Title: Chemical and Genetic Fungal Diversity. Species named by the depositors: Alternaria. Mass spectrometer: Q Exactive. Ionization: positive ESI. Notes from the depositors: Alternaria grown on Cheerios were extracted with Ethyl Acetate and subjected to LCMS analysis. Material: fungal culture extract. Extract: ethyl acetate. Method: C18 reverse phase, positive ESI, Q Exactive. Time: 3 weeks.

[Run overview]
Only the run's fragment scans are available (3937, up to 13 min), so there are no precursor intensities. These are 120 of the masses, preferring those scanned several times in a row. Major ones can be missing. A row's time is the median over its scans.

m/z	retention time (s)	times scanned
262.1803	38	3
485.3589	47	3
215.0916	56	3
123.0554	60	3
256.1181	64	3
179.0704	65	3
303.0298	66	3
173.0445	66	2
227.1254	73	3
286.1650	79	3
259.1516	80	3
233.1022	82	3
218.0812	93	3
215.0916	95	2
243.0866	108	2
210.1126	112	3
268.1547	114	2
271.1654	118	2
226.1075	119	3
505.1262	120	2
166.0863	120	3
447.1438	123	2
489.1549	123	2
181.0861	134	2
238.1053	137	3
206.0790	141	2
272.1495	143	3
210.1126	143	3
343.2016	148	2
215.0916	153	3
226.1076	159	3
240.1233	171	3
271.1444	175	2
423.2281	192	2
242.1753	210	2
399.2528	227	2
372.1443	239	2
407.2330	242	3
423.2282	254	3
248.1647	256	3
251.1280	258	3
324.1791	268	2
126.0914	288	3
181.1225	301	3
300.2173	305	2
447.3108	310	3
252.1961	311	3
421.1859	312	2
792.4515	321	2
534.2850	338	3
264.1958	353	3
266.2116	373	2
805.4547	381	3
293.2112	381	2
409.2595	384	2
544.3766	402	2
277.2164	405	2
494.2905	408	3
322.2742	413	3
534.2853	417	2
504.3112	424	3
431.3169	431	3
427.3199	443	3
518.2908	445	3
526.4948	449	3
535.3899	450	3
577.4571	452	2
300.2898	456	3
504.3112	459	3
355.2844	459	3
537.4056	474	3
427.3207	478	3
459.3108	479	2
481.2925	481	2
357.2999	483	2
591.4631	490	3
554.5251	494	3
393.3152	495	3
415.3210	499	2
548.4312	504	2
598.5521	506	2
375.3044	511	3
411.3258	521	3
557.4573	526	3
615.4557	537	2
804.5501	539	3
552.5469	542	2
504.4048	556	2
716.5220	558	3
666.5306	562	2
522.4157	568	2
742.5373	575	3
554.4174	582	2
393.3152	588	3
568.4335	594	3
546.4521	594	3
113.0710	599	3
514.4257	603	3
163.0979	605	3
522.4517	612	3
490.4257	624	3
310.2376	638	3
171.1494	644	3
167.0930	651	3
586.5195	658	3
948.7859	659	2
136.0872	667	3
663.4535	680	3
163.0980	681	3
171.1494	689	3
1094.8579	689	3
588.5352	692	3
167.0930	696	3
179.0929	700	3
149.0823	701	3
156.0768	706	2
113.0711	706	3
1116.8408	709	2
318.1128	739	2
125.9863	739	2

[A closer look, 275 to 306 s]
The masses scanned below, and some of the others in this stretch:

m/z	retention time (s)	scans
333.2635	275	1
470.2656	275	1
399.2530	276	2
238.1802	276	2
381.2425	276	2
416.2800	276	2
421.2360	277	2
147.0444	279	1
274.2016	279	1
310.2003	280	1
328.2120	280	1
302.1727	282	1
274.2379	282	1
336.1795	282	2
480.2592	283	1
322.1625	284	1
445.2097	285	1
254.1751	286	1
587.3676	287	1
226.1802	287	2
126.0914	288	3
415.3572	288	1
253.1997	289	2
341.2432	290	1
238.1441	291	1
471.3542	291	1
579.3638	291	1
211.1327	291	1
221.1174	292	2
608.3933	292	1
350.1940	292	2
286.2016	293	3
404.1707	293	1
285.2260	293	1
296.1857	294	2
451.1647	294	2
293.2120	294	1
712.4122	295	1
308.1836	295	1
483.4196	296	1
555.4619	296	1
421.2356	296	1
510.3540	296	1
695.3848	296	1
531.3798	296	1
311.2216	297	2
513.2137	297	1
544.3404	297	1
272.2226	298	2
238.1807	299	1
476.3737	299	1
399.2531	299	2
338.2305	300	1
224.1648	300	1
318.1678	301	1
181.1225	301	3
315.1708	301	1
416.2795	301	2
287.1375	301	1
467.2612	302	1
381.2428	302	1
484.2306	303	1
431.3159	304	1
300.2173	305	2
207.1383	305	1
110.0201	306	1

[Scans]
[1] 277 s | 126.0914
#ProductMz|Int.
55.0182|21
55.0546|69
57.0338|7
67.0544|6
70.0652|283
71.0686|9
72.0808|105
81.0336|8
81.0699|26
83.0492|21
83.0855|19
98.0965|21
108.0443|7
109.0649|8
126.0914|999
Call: Ion formula C7H12NO+; adduct and structure open. May be an in-source fragment.
Peak assignments: m/z 55.0182 C3H3O+ loss of C4H9N; m/z 55.0546 C4H7+ loss of C3H5NO; m/z 70.0652 C4H8N+ loss of C3H4O; m/z 72.0808 C4H10N+ loss of C3H2O; m/z 81.0699 C6H9+ loss of CH3NO; m/z 83.0492 C5H7O+ loss of C2H5N; m/z 83.0855 C6H11+ loss of HNCO; m/z 98.0965 C6H12N+ loss of CO; m/z 126.0914 C7H12NO+ precursor

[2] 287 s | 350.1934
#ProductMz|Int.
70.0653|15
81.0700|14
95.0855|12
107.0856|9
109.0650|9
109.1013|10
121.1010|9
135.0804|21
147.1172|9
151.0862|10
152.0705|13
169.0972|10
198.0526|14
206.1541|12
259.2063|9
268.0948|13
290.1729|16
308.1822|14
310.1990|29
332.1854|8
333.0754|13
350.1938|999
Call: Ion formula C17H29NNaO5+; adduct and structure open. This ion alone may not settle the call.
Peak assignments: m/z 70.0653 C4H8N+; m/z 81.0700 C6H9+; m/z 95.0855 C7H11+; m/z 107.0856 C8H11+; m/z 109.0650 C7H9O+; m/z 109.1013 C8H13+; m/z 121.1010 C9H13+; m/z 135.0804 C9H11O+; m/z 147.1172 C11H15+; m/z 152.0705 C8H10NO2+ loss of C9H19NaO3; m/z 198.0526 C9H10O5+•; m/z 206.1541 C13H20NO+ loss of C4H9NaO4; m/z 290.1729 C15H25NNaO3+ loss of C2H4O2; m/z 350.1938 C17H29NNaO5+ precursor

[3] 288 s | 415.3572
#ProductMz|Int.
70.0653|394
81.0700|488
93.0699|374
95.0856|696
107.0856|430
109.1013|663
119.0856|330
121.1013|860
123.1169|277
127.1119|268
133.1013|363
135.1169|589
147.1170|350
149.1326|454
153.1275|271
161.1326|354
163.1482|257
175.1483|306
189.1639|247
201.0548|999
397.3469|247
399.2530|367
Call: Mass differences fit H2O to 397.3469. Low-mass fragments fit 163.1482 C12H19+, 161.1326 C12H17+, 153.1275 C10H17O+, 149.1326 C11H17+, 147.1170 C11H15+, 135.1169 C10H15+, 133.1013 C10H13+, 127.1119 C8H15O+, 123.1169 C9H15+, 121.1013 C9H13+, 119.0856 C9H11+, 109.1013 C8H13+, 107.0856 C8H11+, 95.0856 C7H11+, 93.0699 C7H9+, 81.0700 C6H9+, 70.0653 C4H8N+. No confident formula. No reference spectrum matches.

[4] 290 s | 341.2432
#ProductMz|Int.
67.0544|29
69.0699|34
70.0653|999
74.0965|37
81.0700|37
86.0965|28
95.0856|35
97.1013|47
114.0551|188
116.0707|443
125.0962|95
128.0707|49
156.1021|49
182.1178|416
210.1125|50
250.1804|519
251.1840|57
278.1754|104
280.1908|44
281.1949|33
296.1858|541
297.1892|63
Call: Ion C18H33N2O4+; neutral C18H32N2O4, RDBE 4; structure open.
Peak assignments: m/z 70.0653 C4H8N+; m/z 97.1013 C7H13+; m/z 114.0551 C5H8NO2+; m/z 116.0707 C5H10NO2+; m/z 125.0962 C8H13O+; m/z 128.0707 C6H10NO2+; m/z 156.1021 C8H14NO2+ loss of C10H19NO2; m/z 182.1178 C10H16NO2+ loss of C8H17NO2; m/z 210.1125 C11H16NO3+ loss of C7H17NO; m/z 250.1804 C15H24NO2+ loss of C3H9NO2; m/z 278.1754 C16H24NO3+; m/z 280.1908 C16H26NO3+ loss of C2H7NO; m/z 296.1858 C16H26NO4+ loss of C2H7N

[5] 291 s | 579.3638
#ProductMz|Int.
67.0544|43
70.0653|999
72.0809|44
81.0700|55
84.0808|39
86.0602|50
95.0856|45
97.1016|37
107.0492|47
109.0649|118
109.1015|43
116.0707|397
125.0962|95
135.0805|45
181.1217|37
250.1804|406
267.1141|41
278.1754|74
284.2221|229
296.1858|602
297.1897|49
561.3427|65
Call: Tentative composition C31H51N2O8+.
Peak assignments: m/z 67.0544 C5H7+; m/z 70.0653 C4H8N+; m/z 72.0809 C4H10N+; m/z 81.0700 C6H9+; m/z 86.0602 C4H8NO+; m/z 95.0856 C7H11+; m/z 107.0492 C7H7O+; m/z 109.0649 C7H9O+; m/z 109.1015 C8H13+; m/z 116.0707 C5H10NO2+; m/z 125.0962 C8H13O+; m/z 135.0805 C9H11O+; m/z 250.1804 C15H24NO2+; m/z 278.1754 C16H24NO3+; m/z 284.2221 C16H30NO3+; m/z 296.1858 C16H26NO4+

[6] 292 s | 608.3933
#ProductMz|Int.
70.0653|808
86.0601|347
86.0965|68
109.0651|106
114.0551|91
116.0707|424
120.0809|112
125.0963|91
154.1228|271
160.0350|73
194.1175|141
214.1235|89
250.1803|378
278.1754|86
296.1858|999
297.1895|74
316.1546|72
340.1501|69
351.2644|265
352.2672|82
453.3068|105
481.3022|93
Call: Low-mass fragments fit 154.1228 C9H16NO+, 125.0963 C8H13O+, 120.0809 C8H10N+, 116.0707 C5H10NO2+, 114.0551 C5H8NO2+, 109.0651 C7H9O+, 86.0965 C5H12N+, 86.0601 C4H8NO+, 70.0653 C4H8N+. No confident formula. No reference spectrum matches.

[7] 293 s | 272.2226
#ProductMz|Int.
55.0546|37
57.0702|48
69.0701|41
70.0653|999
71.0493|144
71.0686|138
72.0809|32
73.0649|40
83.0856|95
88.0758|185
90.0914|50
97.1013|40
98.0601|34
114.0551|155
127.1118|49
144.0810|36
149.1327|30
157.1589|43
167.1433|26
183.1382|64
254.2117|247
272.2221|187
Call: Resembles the [M+H]+ spectrum of 3-hydroxyundecanoyl 2-aminopentanoic acid (CCCCCCCCC(O)CC(=O)NC(CCC)C(=O)O, m/z 302.2326); the precursor differs by -CH2O. 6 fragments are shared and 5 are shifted. Formula C15H29NO3, [M+H]+. The formula is firmer than the structure.
Peak assignments: m/z 55.0546 C4H7+; m/z 69.0701 C5H9+; m/z 70.0653 C4H8N+; m/z 71.0493 C4H7O+; m/z 83.0856 C6H11+ loss of C9H19NO3; m/z 88.0758 C4H10NO+ loss of C11H20O2; m/z 97.1013 C7H13+ loss of C8H17NO3; m/z 114.0551 C5H8NO2+ loss of C10H22O; m/z 149.1327 C11H17+; m/z 167.1433 C11H19O+ loss of C4H11NO2; m/z 254.2117 C15H28NO2+ loss of H2O; m/z 272.2221 C15H30NO3+ precursor

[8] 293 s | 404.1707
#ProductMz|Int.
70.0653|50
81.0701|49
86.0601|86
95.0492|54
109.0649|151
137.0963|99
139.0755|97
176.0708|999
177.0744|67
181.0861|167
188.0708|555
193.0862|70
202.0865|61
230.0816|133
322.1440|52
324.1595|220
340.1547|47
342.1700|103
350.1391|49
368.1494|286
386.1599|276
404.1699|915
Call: Likely formula C21H25NO7 ([M+H]+, ion C21H26NO7+).
Peak assignments: m/z 70.0653 C4H8N+; m/z 81.0701 C6H9+; m/z 86.0601 C4H8NO+; m/z 95.0492 C6H7O+; m/z 109.0649 C7H9O+; m/z 137.0963 C9H13O+; m/z 139.0755 C8H11O2+; m/z 176.0708 C10H10NO2+; m/z 181.0861 C10H13O3+; m/z 188.0708 C11H10NO2+; m/z 193.0862 C11H13O3+; m/z 202.0865 C12H12NO2+; m/z 230.0816 C13H12NO3+ loss of C8H14O4; m/z 322.1440 C20H20NO3+; m/z 324.1595 C20H22NO3+ loss of CH4O4; m/z 340.1547 C20H22NO4+ loss of CH2O2 + H2O; m/z 342.1700 C20H24NO4+ loss of CH2O3; m/z 350.1391 C21H20NO4+ loss of 3 H2O; m/z 368.1494 C21H22NO5+ loss of 2 H2O; m/z 386.1599 C21H24NO6+ loss of H2O; m/z 404.1699 C21H26NO7+ precursor

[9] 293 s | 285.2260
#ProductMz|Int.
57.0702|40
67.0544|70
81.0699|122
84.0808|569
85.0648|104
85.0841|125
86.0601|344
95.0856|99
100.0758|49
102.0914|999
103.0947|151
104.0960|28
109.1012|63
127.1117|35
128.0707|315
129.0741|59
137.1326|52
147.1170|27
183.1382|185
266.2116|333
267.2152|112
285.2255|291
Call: Low-mass fragments fit 137.1326 C10H17+, 109.1012 C8H13+, 102.0914 C5H12NO+, 95.0856 C7H11+, 85.0648 C5H9O+, 84.0808 C5H10N+, 81.0699 C6H9+, 67.0544 C5H7+. No confident formula. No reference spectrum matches.

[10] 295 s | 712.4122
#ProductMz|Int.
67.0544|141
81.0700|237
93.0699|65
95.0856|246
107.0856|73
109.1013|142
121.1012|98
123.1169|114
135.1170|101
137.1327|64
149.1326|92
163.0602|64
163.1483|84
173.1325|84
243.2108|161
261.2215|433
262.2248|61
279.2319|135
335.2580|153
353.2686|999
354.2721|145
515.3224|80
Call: Likely formula C33H58O15 ([M+NH4]+, ion C33H62NO15+).
Peak assignments: m/z 67.0544 C5H7+; m/z 81.0700 C6H9+; m/z 93.0699 C7H9+; m/z 95.0856 C7H11+; m/z 107.0856 C8H11+; m/z 109.1013 C8H13+; m/z 121.1012 C9H13+; m/z 123.1169 C9H15+; m/z 135.1170 C10H15+; m/z 137.1327 C10H17+; m/z 149.1326 C11H17+; m/z 163.0602 C6H11O5+; m/z 163.1483 C12H19+; m/z 173.1325 C13H17+; m/z 243.2108 C18H27+; m/z 261.2215 C18H29O+; m/z 279.2319 C18H31O2+; m/z 335.2580 C21H35O3+; m/z 353.2686 C21H37O4+; m/z 515.3224 C27H47O9+ loss of C6H15NO6

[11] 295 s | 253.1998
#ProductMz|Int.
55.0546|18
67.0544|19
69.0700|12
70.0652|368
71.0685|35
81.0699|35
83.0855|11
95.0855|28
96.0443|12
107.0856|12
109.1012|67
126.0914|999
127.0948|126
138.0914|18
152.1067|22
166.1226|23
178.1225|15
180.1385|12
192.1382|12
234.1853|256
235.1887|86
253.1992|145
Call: Tentative composition C15H26NO2+. The selected precursor is its M+1 isotope peak.

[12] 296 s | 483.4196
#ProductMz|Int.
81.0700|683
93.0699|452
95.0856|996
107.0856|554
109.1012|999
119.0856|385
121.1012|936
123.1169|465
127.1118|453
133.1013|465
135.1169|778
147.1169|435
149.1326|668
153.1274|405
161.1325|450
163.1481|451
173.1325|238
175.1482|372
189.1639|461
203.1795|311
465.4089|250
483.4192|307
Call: Mass differences fit H2O to 465.4089. Low-mass fragments fit 173.1325 C13H17+, 163.1481 C12H19+, 161.1325 C12H17+, 153.1274 C10H17O+, 149.1326 C11H17+, 147.1169 C11H15+, 135.1169 C10H15+, 133.1013 C10H13+, 127.1118 C8H15O+, 123.1169 C9H15+, 121.1012 C9H13+, 119.0856 C9H11+, 109.1012 C8H13+, 107.0856 C8H11+, 95.0856 C7H11+, 93.0699 C7H9+, 81.0700 C6H9+. No confident formula. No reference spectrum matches.

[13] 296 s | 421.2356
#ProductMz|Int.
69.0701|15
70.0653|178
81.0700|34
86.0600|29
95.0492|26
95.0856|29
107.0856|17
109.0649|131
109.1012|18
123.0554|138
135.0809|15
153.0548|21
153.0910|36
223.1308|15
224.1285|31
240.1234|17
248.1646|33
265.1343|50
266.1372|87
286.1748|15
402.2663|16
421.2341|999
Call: Low-mass fragments fit 153.0548 C8H9O3+, 135.0809 C9H11O+, 123.0554 C6H7N2O+, 109.1012 C8H13+, 109.0649 C7H9O+, 107.0856 C8H11+, 95.0856 C7H11+, 95.0492 C6H7O+, 86.0600 C4H8NO+, 81.0700 C6H9+, 70.0653 C4H8N+, 69.0701 C5H9+. No confident formula. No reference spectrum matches.

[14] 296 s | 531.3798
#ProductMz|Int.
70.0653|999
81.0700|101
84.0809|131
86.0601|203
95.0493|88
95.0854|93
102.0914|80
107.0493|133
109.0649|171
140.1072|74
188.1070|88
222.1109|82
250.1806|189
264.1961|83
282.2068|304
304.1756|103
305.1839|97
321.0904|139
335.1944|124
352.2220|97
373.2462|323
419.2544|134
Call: Tentative composition C31H51N2O5+.
Peak assignments: m/z 70.0653 C4H8N+; m/z 81.0700 C6H9+; m/z 84.0809 C5H10N+; m/z 86.0601 C4H8NO+; m/z 95.0493 C6H7O+; m/z 95.0854 C7H11+; m/z 102.0914 C5H12NO+; m/z 107.0493 C7H7O+; m/z 109.0649 C7H9O+; m/z 140.1072 C8H14NO+; m/z 188.1070 C12H14NO+; m/z 250.1806 C15H24NO2+; m/z 264.1961 C16H26NO2+; m/z 282.2068 C16H28NO3+; m/z 419.2544 C23H35N2O5+ loss of C8H16

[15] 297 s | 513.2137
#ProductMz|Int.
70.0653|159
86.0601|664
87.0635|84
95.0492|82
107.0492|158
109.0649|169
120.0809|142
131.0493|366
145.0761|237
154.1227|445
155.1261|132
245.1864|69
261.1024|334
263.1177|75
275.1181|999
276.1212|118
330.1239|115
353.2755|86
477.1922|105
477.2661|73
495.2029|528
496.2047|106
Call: Likely formula C29H28N4O5 ([M+H]+, ion C29H29N4O5+).
Peak assignments: m/z 70.0653 C4H8N+; m/z 86.0601 C4H8NO+; m/z 95.0492 C6H7O+; m/z 107.0492 C7H7O+; m/z 109.0649 C7H9O+; m/z 120.0809 C8H10N+; m/z 131.0493 C9H7O+; m/z 145.0761 C9H9N2+; m/z 154.1227 C9H16NO+; m/z 261.1024 C17H13N2O+; m/z 263.1177 C17H15N2O+; m/z 275.1181 C18H15N2O+; m/z 330.1239 C20H16N3O2+ loss of C9H13NO3; m/z 477.1922 C29H25N4O3+ loss of 2 H2O; m/z 495.2029 C29H27N4O4+ loss of H2O

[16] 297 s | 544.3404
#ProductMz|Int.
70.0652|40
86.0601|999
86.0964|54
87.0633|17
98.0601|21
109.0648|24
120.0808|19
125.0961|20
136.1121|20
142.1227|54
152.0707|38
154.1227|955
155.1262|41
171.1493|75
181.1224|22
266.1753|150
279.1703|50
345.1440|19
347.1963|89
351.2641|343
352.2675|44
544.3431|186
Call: Low-mass fragments fit 171.1493 C9H19N2O+, 154.1227 C9H16NO+, 142.1227 C8H16NO+, 86.0964 C5H12N+, 86.0601 C4H8NO+. No confident formula. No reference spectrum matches.

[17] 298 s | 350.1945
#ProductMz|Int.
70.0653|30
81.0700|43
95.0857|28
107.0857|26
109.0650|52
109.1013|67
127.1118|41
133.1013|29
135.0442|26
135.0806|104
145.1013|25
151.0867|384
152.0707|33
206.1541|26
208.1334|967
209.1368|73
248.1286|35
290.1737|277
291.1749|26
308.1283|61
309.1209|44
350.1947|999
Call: Tentative composition C17H29NNaO5+. This ion alone may not settle the call.
Peak assignments: m/z 81.0700 C6H9+; m/z 109.0650 C7H9O+; m/z 109.1013 C8H13+; m/z 127.1118 C8H15O+; m/z 135.0806 C9H11O+; m/z 208.1334 C12H18NO2+ loss of C5H11NaO3; m/z 290.1737 C15H25NNaO3+ loss of C2H4O2; m/z 350.1947 C17H29NNaO5+ precursor

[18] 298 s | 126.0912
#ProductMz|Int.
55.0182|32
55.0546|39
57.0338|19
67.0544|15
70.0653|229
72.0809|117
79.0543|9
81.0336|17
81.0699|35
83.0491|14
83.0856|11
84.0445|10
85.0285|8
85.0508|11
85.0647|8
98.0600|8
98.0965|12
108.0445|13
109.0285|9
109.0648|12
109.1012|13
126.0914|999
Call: Ion formula C7H12NO+; adduct and structure open. May be an in-source fragment.
Peak assignments: m/z 55.0182 C3H3O+ loss of C4H9N; m/z 55.0546 C4H7+ loss of C3H5NO; m/z 57.0338 C3H5O+ loss of C4H7N; m/z 67.0544 C5H7+ loss of C2H5NO; m/z 70.0653 C4H8N+ loss of C3H4O; m/z 72.0809 C4H10N+ loss of C3H2O; m/z 81.0336 C5H5O+ loss of C2H7N; m/z 81.0699 C6H9+ loss of CH3NO; m/z 83.0491 C5H7O+ loss of C2H5N; m/z 83.0856 C6H11+ loss of HNCO; m/z 84.0445 C4H6NO+ loss of C3H6; m/z 98.0965 C6H12N+ loss of CO; m/z 109.0648 C7H9O+ loss of NH3; m/z 126.0914 C7H12NO+ precursor

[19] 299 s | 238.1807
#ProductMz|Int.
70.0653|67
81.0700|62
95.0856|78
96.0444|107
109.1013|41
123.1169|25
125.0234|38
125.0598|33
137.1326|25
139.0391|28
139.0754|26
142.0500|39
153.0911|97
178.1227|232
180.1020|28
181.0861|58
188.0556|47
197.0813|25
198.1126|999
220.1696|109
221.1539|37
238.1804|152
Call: Tentative composition C14H24NO2+. A better scan would help confirm this. Much of the strong signal is not assigned to this ion.

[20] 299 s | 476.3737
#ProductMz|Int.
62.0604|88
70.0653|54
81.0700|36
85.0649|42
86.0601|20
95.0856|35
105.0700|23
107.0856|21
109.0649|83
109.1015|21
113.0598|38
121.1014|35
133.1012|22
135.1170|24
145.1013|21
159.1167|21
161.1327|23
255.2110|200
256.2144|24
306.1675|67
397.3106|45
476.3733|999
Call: Tentative composition C29H50NO4+.
Peak assignments: m/z 62.0604 C2H8NO+; m/z 70.0653 C4H8N+; m/z 81.0700 C6H9+; m/z 85.0649 C5H9O+; m/z 86.0601 C4H8NO+; m/z 95.0856 C7H11+; m/z 105.0700 C8H9+; m/z 107.0856 C8H11+; m/z 109.0649 C7H9O+; m/z 109.1015 C8H13+; m/z 113.0598 C6H9O2+; m/z 121.1014 C9H13+; m/z 133.1012 C10H13+; m/z 135.1170 C10H15+; m/z 145.1013 C11H13+; m/z 159.1167 C12H15+; m/z 161.1327 C12H17+; m/z 255.2110 C19H27+; m/z 397.3106 C27H41O2+; m/z 476.3733 C29H50NO4+ precursor
Ranked candidates for C29H46O4 [M+NH4]+: Tigogenin acetate, CC(=O)OC1CCC2(C)C(CCC3C2CCC2(C)C3CC3OC4(CCC(C)CO4)C(C)C32)C1, p=0.14; CC(=O)OC1CCCC2CCC3C4CC5OC6(CCC(C)CO6)C(C)C5C4(C)CCC3C21C, p=0.03; none of these, p=0.83

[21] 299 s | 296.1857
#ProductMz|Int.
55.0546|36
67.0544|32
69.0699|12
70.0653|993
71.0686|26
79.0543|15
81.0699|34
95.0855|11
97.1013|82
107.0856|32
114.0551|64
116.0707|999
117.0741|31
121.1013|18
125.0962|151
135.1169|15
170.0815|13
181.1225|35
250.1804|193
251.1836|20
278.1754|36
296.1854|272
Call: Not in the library, but it fragments like 3-hydroxyundecanoyl proline (CCCCCCCCC(O)CC(=O)N1CCCC1C(=O)O) offset by -4.0313 = -H4. 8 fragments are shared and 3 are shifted. So [M+H]+ of C16H25NO4. Suggests four fewer hydrogens (two more double bonds or rings). Treat the relationship as a lead only.
Peak assignments: m/z 55.0546 C4H7+; m/z 67.0544 C5H7+; m/z 69.0699 C5H9+; m/z 70.0653 C4H8N+; m/z 79.0543 C6H7+; m/z 81.0699 C6H9+; m/z 95.0855 C7H11+; m/z 97.1013 C7H13+ loss of C9H13NO4; m/z 107.0856 C8H11+ loss of C8H15NO4; m/z 114.0551 C5H8NO2+ loss of C11H18O2; m/z 116.0707 C5H10NO2+ loss of C11H16O2; m/z 121.1013 C9H13+ loss of C7H13NO4; m/z 250.1804 C15H24NO2+ loss of CH2O2; m/z 278.1754 C16H24NO3+ loss of H2O; m/z 296.1854 C16H26NO4+ precursor

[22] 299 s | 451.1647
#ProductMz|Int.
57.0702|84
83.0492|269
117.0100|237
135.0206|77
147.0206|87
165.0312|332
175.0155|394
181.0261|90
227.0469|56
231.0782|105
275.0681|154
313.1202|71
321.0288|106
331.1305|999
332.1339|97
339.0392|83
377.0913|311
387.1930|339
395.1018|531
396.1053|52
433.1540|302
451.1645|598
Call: Tentative composition C19H33O8P2+.
Peak assignments: m/z 57.0702 C4H9+; m/z 83.0492 C5H7O+; m/z 135.0206 C4H8O3P+; m/z 147.0206 C5H8O3P+; m/z 165.0312 C5H10O4P+; m/z 175.0155 C6H8O4P+; m/z 181.0261 C5H10O5P+; m/z 227.0469 C10H12O4P+; m/z 231.0782 C10H16O4P+; m/z 313.1202 C15H22O5P+ loss of C4H11O3P; m/z 321.0288 C11H15O7P2+ loss of C8H18O; m/z 339.0392 C11H17O8P2+ loss of C8H16; m/z 377.0913 C15H23O7P2+ loss of C4H10O; m/z 395.1018 C15H25O8P2+ loss of C4H8; m/z 433.1540 C19H31O7P2+ loss of H2O; m/z 451.1645 C19H33O8P2+ precursor

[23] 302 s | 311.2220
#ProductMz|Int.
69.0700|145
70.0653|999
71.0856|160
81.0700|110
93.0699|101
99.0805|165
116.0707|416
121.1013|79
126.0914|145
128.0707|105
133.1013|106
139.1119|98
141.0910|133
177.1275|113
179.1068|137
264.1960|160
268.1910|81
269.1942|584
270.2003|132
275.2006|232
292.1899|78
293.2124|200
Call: Mass differences fit H2O to 293.2124, 2 H2O to 275.2006. Low-mass fragments fit 141.0910 C8H13O2+, 139.1119 C9H15O+, 133.1013 C10H13+, 121.1013 C9H13+, 99.0805 C6H11O+, 93.0699 C7H9+, 81.0700 C6H9+, 71.0856 C5H11+, 70.0653 C4H8N+, 69.0700 C5H9+. No confident formula. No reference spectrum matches.

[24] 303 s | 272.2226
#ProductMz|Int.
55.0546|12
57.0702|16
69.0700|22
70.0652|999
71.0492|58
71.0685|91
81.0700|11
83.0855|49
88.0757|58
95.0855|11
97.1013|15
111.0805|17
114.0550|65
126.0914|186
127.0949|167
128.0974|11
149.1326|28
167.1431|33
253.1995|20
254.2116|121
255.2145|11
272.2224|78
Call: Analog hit: 3-hydroxyundecanoyl 2-aminopentanoic acid | CCCCCCCCC(O)CC(=O)NC(CCC)C(=O)O | [M+H]+ | delta -30.0106 | -CH2O. (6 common, 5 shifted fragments) That gives C15H29NO3 ([M+H]+). The link is tentative.
Peak assignments: m/z 55.0546 C4H7+; m/z 69.0700 C5H9+; m/z 70.0652 C4H8N+; m/z 71.0492 C4H7O+; m/z 81.0700 C6H9+ loss of C9H21NO3; m/z 83.0855 C6H11+ loss of C9H19NO3; m/z 88.0757 C4H10NO+ loss of C11H20O2; m/z 97.1013 C7H13+ loss of C8H17NO3; m/z 114.0550 C5H8NO2+ loss of C10H22O; m/z 149.1326 C11H17+; m/z 167.1431 C11H19O+ loss of C4H11NO2; m/z 254.2116 C15H28NO2+ loss of H2O; m/z 272.2224 C15H30NO3+ precursor

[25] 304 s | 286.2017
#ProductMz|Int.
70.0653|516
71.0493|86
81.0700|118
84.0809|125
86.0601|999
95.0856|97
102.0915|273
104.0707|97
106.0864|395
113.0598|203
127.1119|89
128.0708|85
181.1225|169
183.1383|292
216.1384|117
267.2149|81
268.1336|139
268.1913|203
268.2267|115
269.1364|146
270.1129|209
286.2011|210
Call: Ion formula C15H28NO4+; adduct and structure open.
Peak assignments: m/z 70.0653 C4H8N+; m/z 71.0493 C4H7O+; m/z 81.0700 C6H9+; m/z 84.0809 C5H10N+; m/z 86.0601 C4H8NO+; m/z 95.0856 C7H11+ loss of C8H17NO4; m/z 102.0915 C5H12NO+ loss of C10H16O3; m/z 104.0707 C4H10NO2+ loss of C11H18O2; m/z 106.0864 C4H12NO2+ loss of C11H16O2; m/z 113.0598 C6H9O2+ loss of C9H19NO2; m/z 127.1119 C8H15O+ loss of C7H13NO3; m/z 128.0708 C6H10NO2+ loss of C9H18O2; m/z 181.1225 C11H17O2+ loss of C4H11NO2; m/z 183.1383 C11H19O2+ loss of C4H9NO2; m/z 216.1384 C14H18NO+; m/z 268.1913 C15H26NO3+ loss of H2O; m/z 286.2011 C15H28NO4+ precursor

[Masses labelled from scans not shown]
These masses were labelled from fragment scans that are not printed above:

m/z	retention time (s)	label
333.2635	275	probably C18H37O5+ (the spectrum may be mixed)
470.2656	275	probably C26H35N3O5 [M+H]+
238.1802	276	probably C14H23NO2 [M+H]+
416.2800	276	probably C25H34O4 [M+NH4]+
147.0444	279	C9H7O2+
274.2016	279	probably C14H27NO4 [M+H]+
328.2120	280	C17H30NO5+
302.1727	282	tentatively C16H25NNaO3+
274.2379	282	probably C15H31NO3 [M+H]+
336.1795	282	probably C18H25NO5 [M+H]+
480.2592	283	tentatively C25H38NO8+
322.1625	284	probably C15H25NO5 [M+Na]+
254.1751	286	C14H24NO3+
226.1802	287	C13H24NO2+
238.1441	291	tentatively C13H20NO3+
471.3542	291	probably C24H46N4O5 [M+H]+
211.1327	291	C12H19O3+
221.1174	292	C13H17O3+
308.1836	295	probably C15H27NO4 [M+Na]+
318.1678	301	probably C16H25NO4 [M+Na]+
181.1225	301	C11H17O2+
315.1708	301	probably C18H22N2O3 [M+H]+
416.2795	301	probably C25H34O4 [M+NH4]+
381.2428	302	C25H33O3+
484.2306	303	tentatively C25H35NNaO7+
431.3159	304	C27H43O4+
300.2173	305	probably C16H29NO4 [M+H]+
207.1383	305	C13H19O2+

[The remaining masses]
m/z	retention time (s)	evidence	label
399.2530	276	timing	probably [M+H]+ of the molecule that gives 416.2800 (C25H34O4)
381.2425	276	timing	probably [M+H-H2O]+ of the molecule that gives 416.2800 (C25H34O4)
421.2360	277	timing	probably [M+Na]+ of the molecule that gives 416.2800 (C25H34O4)
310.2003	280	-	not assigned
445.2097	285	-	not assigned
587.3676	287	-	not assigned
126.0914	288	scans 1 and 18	C7H12NO+
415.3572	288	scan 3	not assigned
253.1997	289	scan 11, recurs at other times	perhaps an isotope peak of C15H26NO2+ (perhaps background, or a peak's tail)
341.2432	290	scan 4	C18H33N2O4+
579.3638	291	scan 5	tentatively C31H51N2O8+
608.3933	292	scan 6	not assigned
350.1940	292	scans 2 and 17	probably C17H29NNaO5+
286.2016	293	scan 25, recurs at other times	C15H28NO4+ (perhaps background, or a peak's tail)
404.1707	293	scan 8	probably C21H25NO7 [M+H]+
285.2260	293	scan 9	not assigned
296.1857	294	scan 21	probably C16H25NO4 [M+H]+
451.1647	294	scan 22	tentatively C19H33O8P2+
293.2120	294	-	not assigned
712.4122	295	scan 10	probably C33H58O15 [M+NH4]+
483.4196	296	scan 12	not assigned
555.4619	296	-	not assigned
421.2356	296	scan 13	not assigned
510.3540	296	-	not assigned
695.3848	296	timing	probably [M+H]+ of the molecule that gives 712.4122 (C33H58O15)
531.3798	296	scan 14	tentatively C31H51N2O5+
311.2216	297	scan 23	not assigned
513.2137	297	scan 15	probably C29H28N4O5 [M+H]+
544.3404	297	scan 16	not assigned
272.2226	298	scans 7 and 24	probably C15H29NO3 [M+H]+
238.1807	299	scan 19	tentatively C14H24NO2+ (the spectrum may be mixed)
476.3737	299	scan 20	tentatively C29H50NO4+
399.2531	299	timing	probably [M+H]+ of the molecule that gives 416.2795 (C25H34O4)
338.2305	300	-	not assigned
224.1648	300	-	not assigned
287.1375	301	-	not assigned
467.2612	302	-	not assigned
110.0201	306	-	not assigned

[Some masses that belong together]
- At 276 s, 4 masses probably come from one molecule, C25H34O4: 416.2800 [M+NH4]+, 399.2530 [M+H]+, 421.2360 [M+Na]+ and 381.2425 [M+H-H2O]+.
- At 295 s, 2 masses probably come from one molecule, C33H58O15: 712.4122 [M+NH4]+ and 695.3848 [M+H]+.
- At 301 s, 2 masses probably come from one molecule, C25H34O4: 416.2795 [M+NH4]+ and 399.2531 [M+H]+.